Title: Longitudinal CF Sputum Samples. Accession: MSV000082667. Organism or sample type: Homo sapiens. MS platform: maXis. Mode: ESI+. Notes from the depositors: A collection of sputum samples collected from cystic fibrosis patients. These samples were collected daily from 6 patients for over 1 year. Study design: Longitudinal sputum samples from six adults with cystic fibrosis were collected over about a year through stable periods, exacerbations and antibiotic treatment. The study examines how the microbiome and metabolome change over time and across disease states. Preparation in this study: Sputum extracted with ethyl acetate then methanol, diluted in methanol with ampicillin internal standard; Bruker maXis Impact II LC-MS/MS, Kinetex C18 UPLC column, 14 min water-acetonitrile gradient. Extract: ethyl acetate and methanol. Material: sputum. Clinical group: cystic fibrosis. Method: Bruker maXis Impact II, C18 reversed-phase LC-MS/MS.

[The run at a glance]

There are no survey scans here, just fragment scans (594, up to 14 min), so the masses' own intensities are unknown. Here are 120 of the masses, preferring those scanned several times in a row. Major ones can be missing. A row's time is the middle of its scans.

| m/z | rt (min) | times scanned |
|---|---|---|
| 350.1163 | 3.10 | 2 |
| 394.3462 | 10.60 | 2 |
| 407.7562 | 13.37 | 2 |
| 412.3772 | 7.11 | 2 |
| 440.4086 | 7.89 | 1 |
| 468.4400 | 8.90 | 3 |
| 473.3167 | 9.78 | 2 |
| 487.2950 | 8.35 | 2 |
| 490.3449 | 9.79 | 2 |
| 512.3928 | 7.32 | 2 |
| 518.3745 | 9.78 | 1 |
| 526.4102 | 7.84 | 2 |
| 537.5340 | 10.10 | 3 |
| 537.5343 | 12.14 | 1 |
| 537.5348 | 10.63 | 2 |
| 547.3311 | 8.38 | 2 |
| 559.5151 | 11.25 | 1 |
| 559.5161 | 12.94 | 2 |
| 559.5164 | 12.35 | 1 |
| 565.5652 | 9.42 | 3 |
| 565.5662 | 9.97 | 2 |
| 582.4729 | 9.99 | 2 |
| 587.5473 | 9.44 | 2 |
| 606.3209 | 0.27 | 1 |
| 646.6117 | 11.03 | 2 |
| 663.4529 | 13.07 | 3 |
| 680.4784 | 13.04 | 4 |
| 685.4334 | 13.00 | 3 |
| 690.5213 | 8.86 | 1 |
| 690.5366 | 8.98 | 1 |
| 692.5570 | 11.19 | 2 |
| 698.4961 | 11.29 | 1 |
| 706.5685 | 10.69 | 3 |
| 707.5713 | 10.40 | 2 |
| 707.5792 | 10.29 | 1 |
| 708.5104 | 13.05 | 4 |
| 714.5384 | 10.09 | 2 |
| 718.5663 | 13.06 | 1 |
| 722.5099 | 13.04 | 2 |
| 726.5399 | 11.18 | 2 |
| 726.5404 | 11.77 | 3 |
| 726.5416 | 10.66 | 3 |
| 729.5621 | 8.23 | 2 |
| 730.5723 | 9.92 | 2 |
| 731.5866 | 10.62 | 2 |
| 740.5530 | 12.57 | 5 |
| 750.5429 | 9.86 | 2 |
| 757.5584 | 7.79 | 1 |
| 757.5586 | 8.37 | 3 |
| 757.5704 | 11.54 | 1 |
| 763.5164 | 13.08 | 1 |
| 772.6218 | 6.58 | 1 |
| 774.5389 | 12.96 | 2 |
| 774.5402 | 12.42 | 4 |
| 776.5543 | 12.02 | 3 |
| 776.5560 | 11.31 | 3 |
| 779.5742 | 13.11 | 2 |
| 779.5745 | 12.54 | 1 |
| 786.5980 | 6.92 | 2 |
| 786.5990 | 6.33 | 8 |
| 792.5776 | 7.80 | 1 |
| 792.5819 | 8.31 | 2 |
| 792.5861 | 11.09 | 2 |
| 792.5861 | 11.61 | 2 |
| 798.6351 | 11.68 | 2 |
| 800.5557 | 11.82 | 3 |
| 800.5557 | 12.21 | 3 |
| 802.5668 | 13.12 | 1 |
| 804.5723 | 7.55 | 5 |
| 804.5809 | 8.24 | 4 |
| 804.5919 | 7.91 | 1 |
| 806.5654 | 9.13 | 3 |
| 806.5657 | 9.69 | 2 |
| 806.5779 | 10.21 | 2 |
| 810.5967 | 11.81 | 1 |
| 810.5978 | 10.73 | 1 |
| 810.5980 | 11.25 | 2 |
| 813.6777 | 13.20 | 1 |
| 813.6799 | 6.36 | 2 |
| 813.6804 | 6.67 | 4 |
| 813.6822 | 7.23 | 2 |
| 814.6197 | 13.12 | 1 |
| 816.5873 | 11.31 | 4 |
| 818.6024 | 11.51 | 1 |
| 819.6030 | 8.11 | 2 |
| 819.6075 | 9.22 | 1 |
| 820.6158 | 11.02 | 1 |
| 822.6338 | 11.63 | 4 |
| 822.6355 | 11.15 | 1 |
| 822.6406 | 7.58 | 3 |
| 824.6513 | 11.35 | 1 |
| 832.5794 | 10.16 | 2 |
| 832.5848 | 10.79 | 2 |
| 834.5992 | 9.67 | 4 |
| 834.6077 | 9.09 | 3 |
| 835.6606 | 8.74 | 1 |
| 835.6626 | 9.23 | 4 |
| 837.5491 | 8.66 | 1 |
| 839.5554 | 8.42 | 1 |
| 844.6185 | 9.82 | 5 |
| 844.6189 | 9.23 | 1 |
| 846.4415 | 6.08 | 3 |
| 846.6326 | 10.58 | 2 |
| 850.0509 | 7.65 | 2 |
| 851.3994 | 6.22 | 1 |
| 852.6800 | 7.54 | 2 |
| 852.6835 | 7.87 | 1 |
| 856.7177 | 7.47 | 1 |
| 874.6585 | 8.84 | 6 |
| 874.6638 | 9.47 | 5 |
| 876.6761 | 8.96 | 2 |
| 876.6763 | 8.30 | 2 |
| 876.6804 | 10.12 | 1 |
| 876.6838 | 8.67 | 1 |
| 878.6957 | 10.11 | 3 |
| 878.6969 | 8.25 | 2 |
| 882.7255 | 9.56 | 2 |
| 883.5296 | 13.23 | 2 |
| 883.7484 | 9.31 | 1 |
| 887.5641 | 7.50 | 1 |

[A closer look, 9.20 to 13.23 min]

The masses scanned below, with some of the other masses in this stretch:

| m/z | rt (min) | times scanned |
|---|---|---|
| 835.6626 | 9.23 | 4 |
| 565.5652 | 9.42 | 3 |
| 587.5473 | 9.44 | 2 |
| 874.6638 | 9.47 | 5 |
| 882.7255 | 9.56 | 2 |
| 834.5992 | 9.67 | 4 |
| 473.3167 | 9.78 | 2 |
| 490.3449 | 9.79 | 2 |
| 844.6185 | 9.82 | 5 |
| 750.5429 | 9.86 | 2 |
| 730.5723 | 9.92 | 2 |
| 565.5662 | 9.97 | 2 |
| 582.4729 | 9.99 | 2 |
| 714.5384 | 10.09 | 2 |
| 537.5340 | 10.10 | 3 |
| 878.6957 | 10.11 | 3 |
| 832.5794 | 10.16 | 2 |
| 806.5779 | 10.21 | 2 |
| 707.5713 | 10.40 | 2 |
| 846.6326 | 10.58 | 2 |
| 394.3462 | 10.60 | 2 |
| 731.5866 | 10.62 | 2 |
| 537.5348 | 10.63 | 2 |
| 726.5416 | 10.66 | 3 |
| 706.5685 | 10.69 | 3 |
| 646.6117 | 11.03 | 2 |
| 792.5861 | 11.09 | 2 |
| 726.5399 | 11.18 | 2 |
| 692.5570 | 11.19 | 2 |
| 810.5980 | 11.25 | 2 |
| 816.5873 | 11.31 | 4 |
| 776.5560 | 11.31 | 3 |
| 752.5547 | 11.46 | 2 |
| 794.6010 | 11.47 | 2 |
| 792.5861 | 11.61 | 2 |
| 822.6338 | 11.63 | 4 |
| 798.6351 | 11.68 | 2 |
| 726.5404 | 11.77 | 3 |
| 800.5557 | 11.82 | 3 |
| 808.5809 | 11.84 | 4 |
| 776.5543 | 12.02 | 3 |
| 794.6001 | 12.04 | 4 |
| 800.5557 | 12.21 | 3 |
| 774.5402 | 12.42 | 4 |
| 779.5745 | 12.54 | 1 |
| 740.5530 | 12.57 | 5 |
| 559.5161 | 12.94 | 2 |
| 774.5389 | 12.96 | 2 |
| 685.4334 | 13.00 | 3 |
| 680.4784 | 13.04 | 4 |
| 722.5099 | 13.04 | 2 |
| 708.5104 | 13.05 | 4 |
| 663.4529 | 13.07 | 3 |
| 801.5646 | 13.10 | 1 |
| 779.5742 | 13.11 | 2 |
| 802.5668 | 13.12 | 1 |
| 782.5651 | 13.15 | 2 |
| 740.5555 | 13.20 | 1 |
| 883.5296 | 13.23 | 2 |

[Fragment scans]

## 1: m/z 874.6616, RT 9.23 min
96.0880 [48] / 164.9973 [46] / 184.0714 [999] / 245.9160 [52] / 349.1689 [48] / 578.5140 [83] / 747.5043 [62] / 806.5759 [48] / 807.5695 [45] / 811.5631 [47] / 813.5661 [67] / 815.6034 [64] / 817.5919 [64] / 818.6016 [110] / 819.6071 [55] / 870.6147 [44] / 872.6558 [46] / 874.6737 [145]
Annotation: [M+H]+ of PC O-44:7, C52H92NO7P (rule-based lipid annotation).
Assigned peaks: 874.6737: C52H93NO7P+ precursor; 818.6016: C48H85NO7P+ (C4H8 lost); 578.5140: C36H68NO4+

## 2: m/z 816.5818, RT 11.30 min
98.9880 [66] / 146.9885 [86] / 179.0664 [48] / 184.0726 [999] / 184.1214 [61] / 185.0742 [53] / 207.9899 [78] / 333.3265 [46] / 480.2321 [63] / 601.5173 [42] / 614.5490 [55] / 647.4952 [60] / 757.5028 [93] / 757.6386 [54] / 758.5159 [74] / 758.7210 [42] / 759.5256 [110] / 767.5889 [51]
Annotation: A weak lead: PC O-40:8, C48H82NO7P, [M+H]+. A better scan would help confirm this.
Assigned peaks: 759.5256: C45H76O7P+ (C3H7N lost); 758.5159: C44H73NO7P+ (C4H10 lost); 647.4952: C36H72O7P+ (C12H11N lost); 614.5490: C40H72NO3+; 601.5173: C39H69O4+

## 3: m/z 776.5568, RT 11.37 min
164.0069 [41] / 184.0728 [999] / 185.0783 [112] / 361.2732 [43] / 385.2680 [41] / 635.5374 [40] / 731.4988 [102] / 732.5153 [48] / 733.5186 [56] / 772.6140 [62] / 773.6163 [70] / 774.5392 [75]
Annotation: Best ion formula, uncertain: C45H79NO7P+.
Assigned peaks: 733.5186: C43H74O7P+ (C2H5N lost); 731.4988: C43H72O7P+ (C2H7N lost); 635.5374: C43H71O3+ (C2H8NO4P lost); 361.2732: C23H37O3+

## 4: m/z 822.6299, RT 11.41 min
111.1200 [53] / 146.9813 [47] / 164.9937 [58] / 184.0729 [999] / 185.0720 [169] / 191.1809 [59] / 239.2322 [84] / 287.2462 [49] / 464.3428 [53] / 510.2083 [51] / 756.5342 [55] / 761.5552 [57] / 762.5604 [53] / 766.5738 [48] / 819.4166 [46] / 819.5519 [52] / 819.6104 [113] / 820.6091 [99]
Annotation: Likely the lipid PC O-40:5 (C48H88NO7P, [M+H]+). A better scan would help confirm this.
Assigned peaks: 766.5738: C44H81NO7P+ (C4H8 lost); 164.9937: C4H6O5P+

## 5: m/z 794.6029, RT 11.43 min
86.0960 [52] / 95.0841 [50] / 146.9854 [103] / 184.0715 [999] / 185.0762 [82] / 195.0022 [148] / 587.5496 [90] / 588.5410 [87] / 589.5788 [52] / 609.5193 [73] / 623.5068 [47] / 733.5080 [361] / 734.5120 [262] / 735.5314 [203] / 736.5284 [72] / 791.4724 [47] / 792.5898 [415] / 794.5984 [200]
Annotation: Likely formula C46H84NO7P ([M+H]+, ion C46H85NO7P+). Class: Glycerophospholipids. A better scan would help confirm this.
Assigned peaks: 794.5984: C46H85NO7P+ precursor; 736.5284: C42H75NO7P+ (C4H10 lost); 735.5314: C43H76O7P+ (C3H9N lost); 588.5410: C35H75NO3P+; 95.0841: C7H11+; 86.0960: C5H12N+

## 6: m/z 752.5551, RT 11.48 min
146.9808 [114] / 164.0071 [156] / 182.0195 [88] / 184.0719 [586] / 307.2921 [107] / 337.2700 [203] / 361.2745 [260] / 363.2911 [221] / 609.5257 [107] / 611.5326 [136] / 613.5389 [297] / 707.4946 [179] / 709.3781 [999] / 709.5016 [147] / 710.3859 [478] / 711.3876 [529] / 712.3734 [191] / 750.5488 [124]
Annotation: Best ion formula, uncertain: C43H79NO7P+. A better scan would help confirm this.

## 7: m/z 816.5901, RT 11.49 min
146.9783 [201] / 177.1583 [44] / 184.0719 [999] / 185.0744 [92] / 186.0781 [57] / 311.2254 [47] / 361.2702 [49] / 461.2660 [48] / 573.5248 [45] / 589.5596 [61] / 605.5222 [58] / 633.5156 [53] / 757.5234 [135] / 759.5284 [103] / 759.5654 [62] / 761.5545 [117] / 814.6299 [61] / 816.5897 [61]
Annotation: A weak lead: PC O-40:8, C48H82NO7P, [M+H]+. A better scan would help confirm this.
Assigned peaks: 816.5897: C48H83NO7P+ precursor; 759.5654: C46H80O6P+ (C2H3NO lost); 759.5284: C45H76O7P+ (C3H7N lost); 573.5248: C38H69O3+; 461.2660: C23H42O7P+; 361.2702: C23H37O3+

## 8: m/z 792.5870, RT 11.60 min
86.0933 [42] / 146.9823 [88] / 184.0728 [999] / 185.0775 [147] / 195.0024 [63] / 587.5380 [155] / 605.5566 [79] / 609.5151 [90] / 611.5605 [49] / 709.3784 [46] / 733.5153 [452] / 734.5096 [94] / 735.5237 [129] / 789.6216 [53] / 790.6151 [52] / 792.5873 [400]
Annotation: A weak lead: PC O-38:6, C46H82NO7P, [M+H]+. A better scan would help confirm this.
Assigned peaks: 792.5873: C46H83NO7P+ precursor; 735.5237: C43H76O7P+ (C3H7N lost); 734.5096: C42H73NO7P+ (C4H10 lost); 733.5153: C43H74O7P+ (C3H9N lost); 605.5566: C36H78O4P+ (C10H5NO3 lost); 587.5380: C39H71O3+; 146.9823: C4H4O4P+

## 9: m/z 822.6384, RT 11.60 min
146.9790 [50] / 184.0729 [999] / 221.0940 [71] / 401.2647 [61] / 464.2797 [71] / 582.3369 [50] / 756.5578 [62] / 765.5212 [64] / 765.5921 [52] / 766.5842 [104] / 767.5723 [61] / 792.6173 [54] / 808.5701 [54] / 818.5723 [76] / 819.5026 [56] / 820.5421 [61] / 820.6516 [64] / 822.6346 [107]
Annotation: A weak lead: PC O-40:5, C48H88NO7P, [M+H]+.
Assigned peaks: 822.6346: C48H89NO7P+ precursor; 792.6173: C47H87NO6P+ (CH2O lost); 464.2797: C22H43NO7P+

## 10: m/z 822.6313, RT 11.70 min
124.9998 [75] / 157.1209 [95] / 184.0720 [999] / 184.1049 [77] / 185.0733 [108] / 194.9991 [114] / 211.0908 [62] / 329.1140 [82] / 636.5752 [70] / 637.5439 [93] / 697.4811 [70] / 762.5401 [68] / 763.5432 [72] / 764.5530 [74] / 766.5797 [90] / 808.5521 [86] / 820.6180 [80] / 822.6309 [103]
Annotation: Likely the lipid PC O-40:5 (C48H88NO7P, [M+H]+).
Assigned peaks: 822.6309: C48H89NO7P+ precursor; 764.5530: C44H79NO7P+ (C4H10 lost); 157.1209: C9H17O2+; 124.9998: C2H6O4P+

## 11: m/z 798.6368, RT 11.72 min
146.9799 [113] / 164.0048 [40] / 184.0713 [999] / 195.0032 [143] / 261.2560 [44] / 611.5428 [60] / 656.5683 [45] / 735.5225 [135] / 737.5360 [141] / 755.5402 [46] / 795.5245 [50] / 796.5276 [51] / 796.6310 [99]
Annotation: Likely formula C46H88NO7P ([M+H]+, ion C46H89NO7P+). Class: Glycerophospholipids.
Assigned peaks: 656.5683: C39H79NO4P+ (C7H10O3 lost); 261.2560: C19H33+; 195.0032: C5H8O6P+

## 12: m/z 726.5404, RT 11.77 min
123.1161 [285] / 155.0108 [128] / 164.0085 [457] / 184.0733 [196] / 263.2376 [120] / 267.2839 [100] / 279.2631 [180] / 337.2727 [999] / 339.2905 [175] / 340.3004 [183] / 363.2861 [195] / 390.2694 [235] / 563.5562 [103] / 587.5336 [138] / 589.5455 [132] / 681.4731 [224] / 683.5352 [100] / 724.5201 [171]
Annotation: Best ion formula, uncertain: C41H77NO7P+. Class: Glycerophospholipids.
Assigned peaks: 683.5352: C40H76O6P+ (HNCO lost); 363.2861: C23H39O3+; 340.3004: C24H38N+; 339.2905: C21H39O3+; 337.2727: C21H37O3+; 263.2376: C18H31O+; 155.0108: C3H8O5P+; 123.1161: C9H15+

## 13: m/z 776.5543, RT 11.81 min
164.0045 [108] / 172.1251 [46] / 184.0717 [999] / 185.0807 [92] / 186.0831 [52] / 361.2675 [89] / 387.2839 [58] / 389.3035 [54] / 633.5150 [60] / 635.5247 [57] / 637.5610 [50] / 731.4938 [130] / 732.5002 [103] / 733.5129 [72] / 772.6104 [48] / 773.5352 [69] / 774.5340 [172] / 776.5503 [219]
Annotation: Best ion formula, uncertain: C45H79NO7P+.
Assigned peaks: 776.5503: C45H79NO7P+ precursor; 733.5129: C43H74O7P+ (C2H5N lost); 732.5002: C42H71NO7P+ (C3H8 lost); 731.4938: C43H72O7P+ (C2H7N lost); 389.3035: C25H41O3+; 185.0807: C9H13O4+

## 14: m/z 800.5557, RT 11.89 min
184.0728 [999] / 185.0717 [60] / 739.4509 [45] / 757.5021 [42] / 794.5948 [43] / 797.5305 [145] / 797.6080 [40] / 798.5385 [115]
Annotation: Best ion formula, uncertain: C45H80NNaO7P+. This ion alone may not settle the call.

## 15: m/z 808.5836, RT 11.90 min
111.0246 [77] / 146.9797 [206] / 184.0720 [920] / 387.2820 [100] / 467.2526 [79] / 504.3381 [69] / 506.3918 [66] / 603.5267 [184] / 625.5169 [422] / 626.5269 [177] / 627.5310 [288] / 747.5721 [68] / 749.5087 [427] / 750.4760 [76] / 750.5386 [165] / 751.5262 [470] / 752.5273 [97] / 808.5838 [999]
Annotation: Likely the lipid PC 38:5 (C46H82NO8P, [M+H]+).
Assigned peaks: 808.5838: C46H83NO8P+ precursor; 751.5262: C43H76O8P+ (C3H7N lost); 750.5386: C43H77NO7P+ (C3H6O lost); 749.5087: C43H74O8P+ (C3H9N lost); 627.5310: C41H71O4+ (C5H12NO4P lost); 506.3918: C27H57NO5P+; 467.2526: C25H40O6P+

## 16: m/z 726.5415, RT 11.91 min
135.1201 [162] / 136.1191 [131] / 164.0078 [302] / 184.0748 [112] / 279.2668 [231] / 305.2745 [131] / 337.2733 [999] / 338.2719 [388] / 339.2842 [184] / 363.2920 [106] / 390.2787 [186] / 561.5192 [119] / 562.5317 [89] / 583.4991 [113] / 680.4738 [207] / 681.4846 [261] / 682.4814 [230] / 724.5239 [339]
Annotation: Best ion formula, uncertain: C41H77NO7P+. Class: Glycerophospholipids.
Assigned peaks: 682.4814: C38H69NO7P+ (C3H8 lost); 681.4846: C39H70O7P+ (C2H7N lost); 337.2733: C21H37O3+; 279.2668: C19H35O+

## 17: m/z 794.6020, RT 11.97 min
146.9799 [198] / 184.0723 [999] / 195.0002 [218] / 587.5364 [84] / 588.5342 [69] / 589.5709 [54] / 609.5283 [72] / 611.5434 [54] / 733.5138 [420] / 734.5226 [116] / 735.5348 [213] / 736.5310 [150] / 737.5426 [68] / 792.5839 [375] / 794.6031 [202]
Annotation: A weak lead: PC O-38:5, C46H84NO7P, [M+H]+. A better scan would help confirm this.
Assigned peaks: 794.6031: C46H85NO7P+ precursor; 737.5426: C43H78O7P+ (C3H7N lost); 736.5310: C42H75NO7P+ (C4H10 lost); 735.5348: C43H76O7P+ (C3H9N lost); 611.5434: C41H71O3+ (C5H14NO4P lost); 588.5342: C38H70NO3+; 587.5364: C39H71O3+

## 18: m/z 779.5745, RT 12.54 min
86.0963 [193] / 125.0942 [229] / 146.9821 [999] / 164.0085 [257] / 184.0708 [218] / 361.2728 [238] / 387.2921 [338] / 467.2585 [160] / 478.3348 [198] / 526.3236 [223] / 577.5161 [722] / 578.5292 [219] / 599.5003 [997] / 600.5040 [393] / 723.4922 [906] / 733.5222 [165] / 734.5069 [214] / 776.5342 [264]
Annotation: Best ion formula, uncertain: C45H81NO7P+. What was isolated is the M+1 isotope of that ion.

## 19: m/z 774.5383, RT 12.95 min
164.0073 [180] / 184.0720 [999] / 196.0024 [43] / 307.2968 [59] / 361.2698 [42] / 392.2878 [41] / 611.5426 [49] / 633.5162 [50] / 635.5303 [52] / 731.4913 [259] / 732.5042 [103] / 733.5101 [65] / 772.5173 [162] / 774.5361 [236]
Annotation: Best ion formula, uncertain: C45H77NO7P+. Class: Glycerophospholipids.
Assigned peaks: 774.5361: C45H77NO7P+ precursor; 733.5101: C43H74O7P+ (C2H3N lost); 611.5426: C41H71O3+ (C4H6NO4P lost); 392.2878: C20H43NO4P+; 361.2698: C23H37O3+; 307.2968: C21H39O+

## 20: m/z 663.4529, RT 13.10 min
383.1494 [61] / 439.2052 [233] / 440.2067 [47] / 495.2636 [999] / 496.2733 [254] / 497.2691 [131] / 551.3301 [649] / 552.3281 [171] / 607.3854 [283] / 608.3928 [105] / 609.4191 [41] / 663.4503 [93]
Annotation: Level 2: Tris(2,4-di-tert-butylphenyl)phosphate | C42H63O4P | [M+H]+ | CC(C)(C)c1ccc(OP(=O)(Oc2ccc(C(C)(C)C)cc2C(C)(C)C)Oc2ccc(C(C)(C)C)cc2C(C)(C)C)c(C(C)(C)C)c1. Class: Organic acids and derivatives / Organic phosphoric acids and derivatives.
Assigned peaks: 663.4503: C42H64O4P+ precursor; 551.3301: C34H48O4P+ (C8H16 lost); 495.2636: C30H40O4P+ (C12H24 lost); 439.2052: C26H32O4P+

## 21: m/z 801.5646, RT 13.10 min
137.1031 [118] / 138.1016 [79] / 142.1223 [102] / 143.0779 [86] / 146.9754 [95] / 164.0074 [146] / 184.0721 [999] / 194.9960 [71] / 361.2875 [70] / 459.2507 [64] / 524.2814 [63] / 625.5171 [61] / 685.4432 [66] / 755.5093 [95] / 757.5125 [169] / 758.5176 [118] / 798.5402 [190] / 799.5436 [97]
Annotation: Best ion formula, uncertain: C47H79NO7P+. What was isolated is the M+1 isotope of that ion.

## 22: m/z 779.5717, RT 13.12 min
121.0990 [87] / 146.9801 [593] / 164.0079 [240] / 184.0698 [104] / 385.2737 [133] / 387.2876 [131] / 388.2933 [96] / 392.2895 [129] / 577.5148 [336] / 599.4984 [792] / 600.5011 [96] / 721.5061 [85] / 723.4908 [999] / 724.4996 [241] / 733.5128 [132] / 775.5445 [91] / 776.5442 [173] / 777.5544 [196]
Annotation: Best ion formula, uncertain: C45H81NO7P+. What was isolated is the M+1 isotope of that ion.

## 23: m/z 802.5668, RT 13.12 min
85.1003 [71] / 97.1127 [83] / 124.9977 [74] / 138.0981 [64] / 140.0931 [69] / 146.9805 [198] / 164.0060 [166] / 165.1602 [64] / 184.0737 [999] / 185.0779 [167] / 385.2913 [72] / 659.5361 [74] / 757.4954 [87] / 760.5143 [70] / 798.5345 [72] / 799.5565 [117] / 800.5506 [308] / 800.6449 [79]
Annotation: Best ion formula, uncertain: C47H81NO7P+.
Assigned peaks: 85.1003: C6H13+

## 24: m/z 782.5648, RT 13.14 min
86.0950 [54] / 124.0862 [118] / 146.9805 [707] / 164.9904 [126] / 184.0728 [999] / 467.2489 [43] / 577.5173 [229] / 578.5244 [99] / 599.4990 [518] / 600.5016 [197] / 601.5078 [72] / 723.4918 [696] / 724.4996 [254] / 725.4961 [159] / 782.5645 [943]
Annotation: C42H82NO8P, [M+Na]+: PC 34:1 or an isomer (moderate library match). Compound class: phosphatidylcholine.
Assigned peaks: 782.5645: C42H82NNaO8P+ precursor; 723.4918: C39H73NaO8P+ (C3H9N lost); 146.9805: C2H5NaO4P+; 86.0950: C5H12N+

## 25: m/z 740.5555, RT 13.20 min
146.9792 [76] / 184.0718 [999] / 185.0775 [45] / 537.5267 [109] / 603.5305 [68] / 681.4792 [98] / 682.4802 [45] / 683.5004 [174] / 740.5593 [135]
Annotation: Composition C40H80NNaO7P+; not identified further. Class: Glycerophospholipids.
Assigned peaks: 740.5593: C40H80NNaO7P+ precursor; 683.5004: C37H73NaO7P+ (C3H7N lost); 681.4792: C37H71NaO7P+ (C3H9N lost)

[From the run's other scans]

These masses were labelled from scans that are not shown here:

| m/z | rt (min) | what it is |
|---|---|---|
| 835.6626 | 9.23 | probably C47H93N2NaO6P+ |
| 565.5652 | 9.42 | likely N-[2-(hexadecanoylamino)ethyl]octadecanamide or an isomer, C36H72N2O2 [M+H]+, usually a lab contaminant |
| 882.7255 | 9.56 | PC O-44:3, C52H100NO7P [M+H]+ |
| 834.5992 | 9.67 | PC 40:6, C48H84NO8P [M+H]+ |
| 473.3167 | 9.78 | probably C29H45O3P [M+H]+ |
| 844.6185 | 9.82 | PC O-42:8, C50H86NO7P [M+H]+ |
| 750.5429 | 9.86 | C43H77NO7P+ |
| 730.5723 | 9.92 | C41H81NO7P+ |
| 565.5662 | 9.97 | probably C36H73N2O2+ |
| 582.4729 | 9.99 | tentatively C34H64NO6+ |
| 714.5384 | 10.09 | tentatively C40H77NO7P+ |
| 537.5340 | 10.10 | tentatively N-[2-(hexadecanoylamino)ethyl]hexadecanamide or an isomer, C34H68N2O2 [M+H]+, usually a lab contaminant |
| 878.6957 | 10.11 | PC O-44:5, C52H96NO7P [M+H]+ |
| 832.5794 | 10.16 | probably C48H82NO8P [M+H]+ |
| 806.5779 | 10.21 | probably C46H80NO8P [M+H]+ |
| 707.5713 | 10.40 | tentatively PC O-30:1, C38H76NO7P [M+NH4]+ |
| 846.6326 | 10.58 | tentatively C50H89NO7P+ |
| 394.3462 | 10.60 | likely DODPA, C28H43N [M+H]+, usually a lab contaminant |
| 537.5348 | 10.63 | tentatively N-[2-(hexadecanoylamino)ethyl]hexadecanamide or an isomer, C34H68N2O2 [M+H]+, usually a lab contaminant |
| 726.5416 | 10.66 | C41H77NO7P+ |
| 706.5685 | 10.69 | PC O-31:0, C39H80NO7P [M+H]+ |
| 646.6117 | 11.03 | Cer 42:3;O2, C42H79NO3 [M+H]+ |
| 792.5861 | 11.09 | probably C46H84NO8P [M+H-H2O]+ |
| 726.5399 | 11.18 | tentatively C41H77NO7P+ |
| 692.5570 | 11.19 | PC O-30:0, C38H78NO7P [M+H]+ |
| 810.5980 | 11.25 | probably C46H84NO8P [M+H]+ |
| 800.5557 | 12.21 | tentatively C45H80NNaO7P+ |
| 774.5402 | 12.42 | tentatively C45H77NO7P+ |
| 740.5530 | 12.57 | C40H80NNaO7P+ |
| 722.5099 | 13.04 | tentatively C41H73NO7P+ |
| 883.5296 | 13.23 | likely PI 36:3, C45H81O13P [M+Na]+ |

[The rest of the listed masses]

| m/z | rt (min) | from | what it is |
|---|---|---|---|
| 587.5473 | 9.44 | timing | probably [M+Na]+ of the molecule that gives 565.5652 (likely N-[2-(hexadecanoylamino)ethyl]octadecanamide or an isomer), usually a lab contaminant |
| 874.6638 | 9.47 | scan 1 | PC O-44:7, C52H92NO7P [M+H]+ |
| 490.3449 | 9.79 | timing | probably [M+NH4]+ of the molecule that gives 473.3167 (C29H45O3P) |
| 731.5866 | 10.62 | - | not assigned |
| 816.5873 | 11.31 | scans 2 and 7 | tentatively PC O-40:8, C48H82NO7P [M+H]+ |
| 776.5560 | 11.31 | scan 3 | tentatively C45H79NO7P+ |
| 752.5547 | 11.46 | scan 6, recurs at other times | tentatively C43H79NO7P+ (perhaps background, or a peak's tail) |
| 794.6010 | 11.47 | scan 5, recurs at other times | probably C46H84NO7P [M+H]+ (perhaps background, or a peak's tail) |
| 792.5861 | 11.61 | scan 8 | tentatively PC O-38:6, C46H82NO7P [M+H]+ |
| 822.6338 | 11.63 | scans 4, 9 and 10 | likely PC O-40:5, C48H88NO7P [M+H]+ |
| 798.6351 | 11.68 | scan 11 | probably C46H88NO7P [M+H]+ |
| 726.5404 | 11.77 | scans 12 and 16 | tentatively C41H77NO7P+ |
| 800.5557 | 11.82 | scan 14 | tentatively C45H80NNaO7P+ |
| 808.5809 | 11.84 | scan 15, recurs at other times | likely PC 38:5, C46H82NO8P [M+H]+ (perhaps background, or a peak's tail) |
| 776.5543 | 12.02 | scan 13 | tentatively C45H79NO7P+ |
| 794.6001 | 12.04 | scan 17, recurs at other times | tentatively PC O-38:5, C46H84NO7P [M+H]+ (perhaps background, or a peak's tail) |
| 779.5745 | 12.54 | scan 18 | perhaps an isotope peak of C45H81NO7P+ |
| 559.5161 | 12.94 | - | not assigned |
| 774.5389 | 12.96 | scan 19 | tentatively C45H77NO7P+ |
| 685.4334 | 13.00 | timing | probably [M+Na]+ of the molecule that gives 663.4529 (putatively Tris(2,4-di-tert-butylphenyl)phosphate), usually a lab contaminant |
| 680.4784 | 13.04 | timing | probably [M+NH4]+ of the molecule that gives 663.4529 (putatively Tris(2,4-di-tert-butylphenyl)phosphate), usually a lab contaminant |
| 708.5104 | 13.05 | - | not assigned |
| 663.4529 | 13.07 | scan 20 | putatively Tris(2,4-di-tert-butylphenyl)phosphate, C42H63O4P [M+H]+, usually a lab contaminant |
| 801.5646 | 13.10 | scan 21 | perhaps an isotope peak of C47H79NO7P+ |
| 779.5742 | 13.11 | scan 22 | perhaps an isotope peak of C45H81NO7P+ |
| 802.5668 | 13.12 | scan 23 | tentatively C47H81NO7P+ |
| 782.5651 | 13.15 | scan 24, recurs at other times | tentatively PC 34:1 or an isomer, C42H82NO8P [M+Na]+ (perhaps background, or a peak's tail) |
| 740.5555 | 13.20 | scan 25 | C40H80NNaO7P+ |

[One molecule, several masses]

- At 9.42 min, 2 masses probably come from one molecule, likely N-[2-(hexadecanoylamino)ethyl]octadecanamide or an isomer (C36H72N2O2), usually a lab contaminant: 565.5652 [M+H]+ and 587.5473 [M+Na]+.
- At 9.78 min, 2 masses probably come from one molecule, C29H45O3P: 473.3167 [M+H]+ and 490.3449 [M+NH4]+.
- At 13.07 min, 3 masses probably come from one molecule, putatively Tris(2,4-di-tert-butylphenyl)phosphate (C42H63O4P), usually a lab contaminant: 663.4529 [M+H]+, 685.4334 [M+Na]+ and 680.4784 [M+NH4]+.